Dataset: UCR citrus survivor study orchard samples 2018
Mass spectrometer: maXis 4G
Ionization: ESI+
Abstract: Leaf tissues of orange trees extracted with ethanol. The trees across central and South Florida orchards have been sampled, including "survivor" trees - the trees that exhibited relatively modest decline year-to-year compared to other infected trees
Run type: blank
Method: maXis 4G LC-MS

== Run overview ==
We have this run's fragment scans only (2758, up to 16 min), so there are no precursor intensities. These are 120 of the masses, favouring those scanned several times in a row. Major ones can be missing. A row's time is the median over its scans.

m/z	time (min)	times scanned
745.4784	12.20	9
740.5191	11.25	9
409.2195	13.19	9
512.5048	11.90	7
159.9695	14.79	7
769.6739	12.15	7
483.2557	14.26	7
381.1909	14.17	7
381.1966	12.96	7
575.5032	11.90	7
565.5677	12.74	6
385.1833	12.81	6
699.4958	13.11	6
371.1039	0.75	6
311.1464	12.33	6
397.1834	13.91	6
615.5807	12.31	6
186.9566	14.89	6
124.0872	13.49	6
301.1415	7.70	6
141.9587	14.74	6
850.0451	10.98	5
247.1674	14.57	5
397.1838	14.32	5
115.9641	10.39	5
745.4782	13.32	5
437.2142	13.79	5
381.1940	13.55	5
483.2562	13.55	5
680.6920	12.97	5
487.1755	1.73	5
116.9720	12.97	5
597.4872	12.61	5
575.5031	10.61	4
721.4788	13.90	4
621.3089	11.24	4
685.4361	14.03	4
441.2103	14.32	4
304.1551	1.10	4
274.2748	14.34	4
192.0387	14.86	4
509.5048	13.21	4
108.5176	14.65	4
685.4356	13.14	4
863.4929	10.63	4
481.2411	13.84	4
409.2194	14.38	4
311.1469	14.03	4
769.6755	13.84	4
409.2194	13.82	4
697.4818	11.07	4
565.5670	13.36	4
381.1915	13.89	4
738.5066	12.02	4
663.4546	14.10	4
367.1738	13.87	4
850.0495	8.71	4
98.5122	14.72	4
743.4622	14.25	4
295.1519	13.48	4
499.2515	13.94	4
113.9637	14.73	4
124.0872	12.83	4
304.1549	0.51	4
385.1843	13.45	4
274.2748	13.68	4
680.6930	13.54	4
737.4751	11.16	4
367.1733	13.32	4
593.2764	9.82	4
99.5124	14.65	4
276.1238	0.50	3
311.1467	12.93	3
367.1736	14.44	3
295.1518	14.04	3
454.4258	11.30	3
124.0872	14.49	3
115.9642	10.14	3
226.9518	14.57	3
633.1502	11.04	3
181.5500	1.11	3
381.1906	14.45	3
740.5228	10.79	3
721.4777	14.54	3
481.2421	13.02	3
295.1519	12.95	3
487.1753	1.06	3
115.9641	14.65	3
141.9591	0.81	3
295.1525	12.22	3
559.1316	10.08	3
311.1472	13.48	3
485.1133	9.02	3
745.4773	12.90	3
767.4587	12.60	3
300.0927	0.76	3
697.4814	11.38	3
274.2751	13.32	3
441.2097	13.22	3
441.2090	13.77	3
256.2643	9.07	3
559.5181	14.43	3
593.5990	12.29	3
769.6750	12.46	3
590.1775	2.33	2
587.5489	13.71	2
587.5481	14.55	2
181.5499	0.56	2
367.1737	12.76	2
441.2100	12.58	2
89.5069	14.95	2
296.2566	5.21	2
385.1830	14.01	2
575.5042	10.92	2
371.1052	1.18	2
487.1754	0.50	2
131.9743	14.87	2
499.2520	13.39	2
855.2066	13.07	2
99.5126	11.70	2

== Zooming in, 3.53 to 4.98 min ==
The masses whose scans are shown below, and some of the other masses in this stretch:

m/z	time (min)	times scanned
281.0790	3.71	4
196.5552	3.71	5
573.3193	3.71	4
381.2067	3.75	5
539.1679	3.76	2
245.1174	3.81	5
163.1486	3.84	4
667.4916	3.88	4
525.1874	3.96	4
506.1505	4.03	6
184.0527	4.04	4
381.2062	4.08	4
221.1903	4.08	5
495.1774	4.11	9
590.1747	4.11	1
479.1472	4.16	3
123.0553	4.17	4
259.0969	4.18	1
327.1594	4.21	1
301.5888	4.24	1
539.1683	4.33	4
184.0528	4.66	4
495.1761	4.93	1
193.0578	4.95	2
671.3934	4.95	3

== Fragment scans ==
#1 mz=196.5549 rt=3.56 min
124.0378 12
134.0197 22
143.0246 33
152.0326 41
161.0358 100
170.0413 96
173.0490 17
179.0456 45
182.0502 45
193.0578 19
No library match. No formula scored well.

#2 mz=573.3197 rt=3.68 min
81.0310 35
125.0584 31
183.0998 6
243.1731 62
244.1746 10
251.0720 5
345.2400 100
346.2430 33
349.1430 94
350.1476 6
Ion formula probably C34H46NaO6+.
Peak formulas, by exact mass:
81.0310 C3H6NaO+
183.0998 C8H16NaO3+
345.2400 C20H34NaO3+
349.1430 C22H21O4+

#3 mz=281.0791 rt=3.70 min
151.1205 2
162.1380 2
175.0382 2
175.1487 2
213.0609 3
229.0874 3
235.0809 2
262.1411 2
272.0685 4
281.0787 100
Ion formula probably C15H14NaO4+. This scan alone may not settle the call.

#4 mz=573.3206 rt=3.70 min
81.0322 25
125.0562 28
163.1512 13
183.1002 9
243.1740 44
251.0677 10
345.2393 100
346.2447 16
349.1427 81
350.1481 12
Ion formula probably C34H46NaO6+.
Peak formulas, by exact mass:
125.0562 C5H10NaO2+
243.1740 C17H23O+
251.0677 C14H12NaO3+
345.2393 C20H34NaO3+

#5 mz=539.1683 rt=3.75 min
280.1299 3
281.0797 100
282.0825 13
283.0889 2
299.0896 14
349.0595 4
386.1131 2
Composition C30H28NaO8+; not identified further.

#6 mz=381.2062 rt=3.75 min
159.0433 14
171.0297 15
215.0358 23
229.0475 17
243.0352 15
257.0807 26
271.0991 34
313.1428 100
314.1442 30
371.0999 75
Ion formula probably C24H29O4+. Some main peaks are unassigned, so the spectrum may be mixed.

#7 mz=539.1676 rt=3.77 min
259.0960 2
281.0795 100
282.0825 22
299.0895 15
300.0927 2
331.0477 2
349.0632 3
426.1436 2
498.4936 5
Composition C30H28NaO8+; not identified further.
Peak formulas, by exact mass:
299.0895 C15H16NaO5+

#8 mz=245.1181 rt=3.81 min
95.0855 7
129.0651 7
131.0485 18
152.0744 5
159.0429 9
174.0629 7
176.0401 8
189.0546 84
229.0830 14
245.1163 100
Ion C15H17O3+, likely [M+H]+ of C15H16O3; structure open. Likely class: Coumarins and derivatives.
Peak formulas, by exact mass:
95.0855 C7H11+
131.0485 C9H7O+
189.0546 C11H9O3+ loss of C4H8
245.1163 C15H17O3+ precursor
Structure candidates for C15H16O3 [M+H]+, most likely first:
Osthole, COc1ccc2ccc(=O)oc2c1CC=C(C)C (32%)
7-methoxy-8-pent-2-enylchromen-2-one, CCC=CCc1c(OC)ccc2ccc(=O)oc12 (4%)
not listed (64%)

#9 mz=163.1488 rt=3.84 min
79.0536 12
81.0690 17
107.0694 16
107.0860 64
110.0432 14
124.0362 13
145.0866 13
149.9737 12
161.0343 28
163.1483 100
Composition C12H19+; not identified further. This scan alone may not settle the call.

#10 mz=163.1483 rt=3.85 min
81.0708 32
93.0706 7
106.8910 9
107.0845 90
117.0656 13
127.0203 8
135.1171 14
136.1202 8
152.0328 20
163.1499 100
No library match. No formula scored well. Neutral losses: C2H4 to 135.1171, C4H8 to 107.0845. By mass alone: 135.1171 C10H15+, 93.0706 C7H9+.

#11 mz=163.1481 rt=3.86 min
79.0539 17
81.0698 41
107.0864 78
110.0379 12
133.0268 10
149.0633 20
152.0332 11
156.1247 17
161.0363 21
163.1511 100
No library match. No formula scored well. Neutral losses: C4H8 to 107.0864. By mass alone: 81.0698 C6H9+, 79.0539 C6H7+.

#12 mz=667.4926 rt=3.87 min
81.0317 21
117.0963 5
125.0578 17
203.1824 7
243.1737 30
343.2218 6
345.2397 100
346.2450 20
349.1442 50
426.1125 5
Ion formula probably C40H68NaO6+. This scan alone may not settle the call.
Peak formulas, by exact mass:
81.0317 C3H6NaO+
125.0578 C5H10NaO2+
243.1737 C17H23O+
345.2397 C20H34NaO3+

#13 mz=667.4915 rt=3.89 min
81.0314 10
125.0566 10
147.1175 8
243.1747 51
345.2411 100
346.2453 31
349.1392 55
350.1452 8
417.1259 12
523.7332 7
Ion formula probably C40H68NaO6+.
Peak formulas, by exact mass:
81.0314 C3H6NaO+
125.0566 C5H10NaO2+
147.1175 C11H15+
243.1747 C17H23O+

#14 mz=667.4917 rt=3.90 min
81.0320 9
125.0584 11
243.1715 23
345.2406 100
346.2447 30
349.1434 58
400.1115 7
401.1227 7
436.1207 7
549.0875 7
Ion formula probably C40H68NaO6+. This scan alone may not settle the call.
Peak formulas, by exact mass:
81.0320 C3H6NaO+
243.1715 C15H24NaO+

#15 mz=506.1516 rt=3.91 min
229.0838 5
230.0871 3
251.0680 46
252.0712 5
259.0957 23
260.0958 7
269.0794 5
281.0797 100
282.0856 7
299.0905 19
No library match. No formula scored well.

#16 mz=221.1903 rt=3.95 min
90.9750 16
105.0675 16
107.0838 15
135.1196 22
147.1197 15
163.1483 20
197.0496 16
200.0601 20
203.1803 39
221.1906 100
Composition C15H25O+; not identified further. Some main peaks are unassigned, so the spectrum may be mixed.

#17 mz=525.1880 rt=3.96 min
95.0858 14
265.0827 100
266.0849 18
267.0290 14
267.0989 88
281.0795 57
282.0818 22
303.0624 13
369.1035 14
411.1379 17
Ion formula probably C30H30NaO7+. This ion alone may not settle the call.
Peak formulas, by exact mass:
95.0858 C7H11+
265.0827 C15H14NaO3+
267.0989 C15H16NaO3+
303.0624 C17H12NaO4+

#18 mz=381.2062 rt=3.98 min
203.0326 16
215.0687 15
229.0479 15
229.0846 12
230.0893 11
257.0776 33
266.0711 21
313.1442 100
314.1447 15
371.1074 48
Ion formula probably C24H29O4+.

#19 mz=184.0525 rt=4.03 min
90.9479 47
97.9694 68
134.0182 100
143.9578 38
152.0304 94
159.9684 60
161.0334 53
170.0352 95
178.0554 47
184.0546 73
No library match. No formula scored well.

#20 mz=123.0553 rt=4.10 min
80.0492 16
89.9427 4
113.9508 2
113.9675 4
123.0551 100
Ion C6H7N2O+, likely [M+H]+ of C6H6N2O; structure open.
Peak formulas, by exact mass:
80.0492 C5H6N+ loss of HNCO
123.0551 C6H7N2O+ precursor
Structure candidates for C6H6N2O [M+H]+, most likely first:
Nicotinamide, NC(=O)c1cccnc1 (32%)
Isonicotinamide, NC(=O)c1ccncc1 (8%)
4H-pyrrolo[1,2-e][1,2,5]oxadiazine, C1=NOc2cccn2C1 (4%)
not listed (56%)

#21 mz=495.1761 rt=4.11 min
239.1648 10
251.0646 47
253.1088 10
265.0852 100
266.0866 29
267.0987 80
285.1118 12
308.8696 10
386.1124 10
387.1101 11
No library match. Formula candidates: C18H31N4O10S+ 0.15.

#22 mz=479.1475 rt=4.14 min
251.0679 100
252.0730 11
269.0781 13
Composition C28H24NaO6+; not identified further. Likely class: Coumarins and derivatives.
Peak formulas, by exact mass:
251.0679 C14H12NaO3+
269.0781 C14H14NaO4+

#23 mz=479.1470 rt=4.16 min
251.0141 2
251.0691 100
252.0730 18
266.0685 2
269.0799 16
Composition C28H24NaO6+; not identified further. Likely class: Coumarins and derivatives.
Peak formulas, by exact mass:
269.0799 C16H13O4+

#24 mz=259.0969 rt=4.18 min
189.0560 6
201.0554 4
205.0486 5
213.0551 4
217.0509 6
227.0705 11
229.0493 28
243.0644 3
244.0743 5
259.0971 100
Composition C15H15O4+; not identified further. Likely class: Coumarins and derivatives.
Peak formulas, by exact mass:
201.0554 C12H9O3+ loss of C3H6O
205.0486 C11H9O4+ loss of C4H6
213.0551 C13H9O3+ loss of C2H6O
227.0705 C14H11O3+ loss of CH4O
229.0493 C13H9O4+ loss of C2H6
243.0644 C14H11O4+ loss of CH4
259.0971 C15H15O4+ precursor

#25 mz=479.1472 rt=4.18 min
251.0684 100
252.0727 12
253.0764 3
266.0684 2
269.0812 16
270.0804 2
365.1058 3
Composition C28H24NaO6+; not identified further. Likely class: Coumarins and derivatives.
Peak formulas, by exact mass:
251.0684 C14H12NaO3+
269.0812 C16H13O4+

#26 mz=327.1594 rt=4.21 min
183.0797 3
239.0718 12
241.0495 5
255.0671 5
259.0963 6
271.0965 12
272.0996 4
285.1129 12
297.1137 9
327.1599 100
Ion C20H23O4+, likely [M+H]+ of C20H22O4; structure open.
Peak formulas, by exact mass:
183.0797 C13H11O+
241.0495 C14H9O4+ loss of C6H14
259.0963 C15H15O4+ loss of C5H8
271.0965 C16H15O4+ loss of C4H8
285.1129 C17H17O4+ loss of C3H6
327.1599 C20H23O4+ precursor
Structure candidates for C20H22O4 [M+H]+, most likely first:
Dentatin, C=CC(C)(C)c1c2c(c(OC)c3ccc(=O)oc13)C=CC(C)(C)O2 (29%)
C=CC(C)(C)c1c(OC)c2c(c3ccc(=O)oc13)OC(C)(C)C=C2 (17%)
not listed (54%)

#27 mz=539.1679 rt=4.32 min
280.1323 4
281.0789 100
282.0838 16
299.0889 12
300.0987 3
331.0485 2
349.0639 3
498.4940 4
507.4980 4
Composition C30H28NaO8+; not identified further.
Peak formulas, by exact mass:
281.0789 C15H14NaO4+
299.0889 C15H16NaO5+

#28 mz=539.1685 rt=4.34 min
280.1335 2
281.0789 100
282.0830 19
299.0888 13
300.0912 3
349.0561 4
Composition C30H28NaO8+; not identified further.
Peak formulas, by exact mass:
281.0789 C15H14NaO4+
299.0888 C15H16NaO5+

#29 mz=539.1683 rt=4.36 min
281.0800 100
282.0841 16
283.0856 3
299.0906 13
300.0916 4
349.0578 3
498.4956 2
Composition C30H28NaO8+; not identified further.
Peak formulas, by exact mass:
281.0800 C17H13O4+
299.0906 C17H15O5+

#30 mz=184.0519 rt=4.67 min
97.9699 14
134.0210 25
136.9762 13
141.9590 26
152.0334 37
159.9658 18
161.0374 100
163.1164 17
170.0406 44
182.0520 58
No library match. No formula scored well.

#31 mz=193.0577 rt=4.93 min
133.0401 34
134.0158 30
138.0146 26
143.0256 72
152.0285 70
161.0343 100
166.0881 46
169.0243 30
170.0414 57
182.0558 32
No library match. No formula scored well.

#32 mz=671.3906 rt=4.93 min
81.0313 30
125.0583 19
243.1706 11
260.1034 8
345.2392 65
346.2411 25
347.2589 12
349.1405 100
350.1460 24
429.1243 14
Ion formula probably C38H51N6O5+.
Peak formulas, by exact mass:
81.0313 C3H3N3+•
125.0583 C5H7N3O+•
243.1706 C12H23N2O3+
260.1034 C13H14N3O3+
347.2589 C22H35O3+
349.1405 C18H17N6O2+

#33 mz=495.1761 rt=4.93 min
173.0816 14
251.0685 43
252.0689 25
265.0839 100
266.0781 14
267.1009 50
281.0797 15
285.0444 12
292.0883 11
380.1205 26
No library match. Formula candidates: C18H31N4O10S+ 0.12.

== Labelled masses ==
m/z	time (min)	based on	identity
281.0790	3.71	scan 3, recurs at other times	tentatively C15H14NaO4+ (perhaps background, or a peak's tail)
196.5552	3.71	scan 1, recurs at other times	unlabelled (perhaps background, or a peak's tail)
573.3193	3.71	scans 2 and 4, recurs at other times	tentatively C34H46NaO6+ (perhaps background, or a peak's tail)
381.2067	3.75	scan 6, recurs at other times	tentatively C24H29O4+ (the spectrum may be mixed) (perhaps background, or a peak's tail)
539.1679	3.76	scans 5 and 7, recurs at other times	C30H28NaO8+ (perhaps background, or a peak's tail)
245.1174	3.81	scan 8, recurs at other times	probably C15H16O3 [M+H]+ (perhaps background, or a peak's tail)
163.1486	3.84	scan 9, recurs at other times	probably C12H19+ (perhaps background, or a peak's tail)
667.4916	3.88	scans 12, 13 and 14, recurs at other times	tentatively C40H68NaO6+ (perhaps background, or a peak's tail)
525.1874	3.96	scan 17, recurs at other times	tentatively C30H30NaO7+ (perhaps background, or a peak's tail)
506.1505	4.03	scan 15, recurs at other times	unlabelled (perhaps background, or a peak's tail)
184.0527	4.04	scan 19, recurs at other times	unlabelled (perhaps background, or a peak's tail)
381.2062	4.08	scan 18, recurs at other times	tentatively C24H29O4+ (perhaps background, or a peak's tail)
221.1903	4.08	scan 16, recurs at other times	probably C15H25O+ (the spectrum may be mixed) (perhaps background, or a peak's tail)
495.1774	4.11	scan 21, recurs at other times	unlabelled (perhaps background, or a peak's tail)
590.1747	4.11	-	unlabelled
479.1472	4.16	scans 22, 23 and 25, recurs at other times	C28H24NaO6+ (perhaps background, or a peak's tail)
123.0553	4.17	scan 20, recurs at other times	probably C6H6N2O [M+H]+ (perhaps background, or a peak's tail)
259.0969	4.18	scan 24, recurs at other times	C15H15O4+ (perhaps background, or a peak's tail)
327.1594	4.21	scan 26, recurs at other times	probably C20H22O4 [M+H]+ (perhaps background, or a peak's tail)
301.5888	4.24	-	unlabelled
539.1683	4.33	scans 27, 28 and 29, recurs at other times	C30H28NaO8+ (perhaps background, or a peak's tail)
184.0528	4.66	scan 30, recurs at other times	unlabelled (perhaps background, or a peak's tail)
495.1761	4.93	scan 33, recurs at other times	unlabelled (perhaps background, or a peak's tail)
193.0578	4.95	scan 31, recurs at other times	unlabelled (perhaps background, or a peak's tail)
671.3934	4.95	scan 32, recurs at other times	tentatively C38H51N6O5+ (perhaps background, or a peak's tail)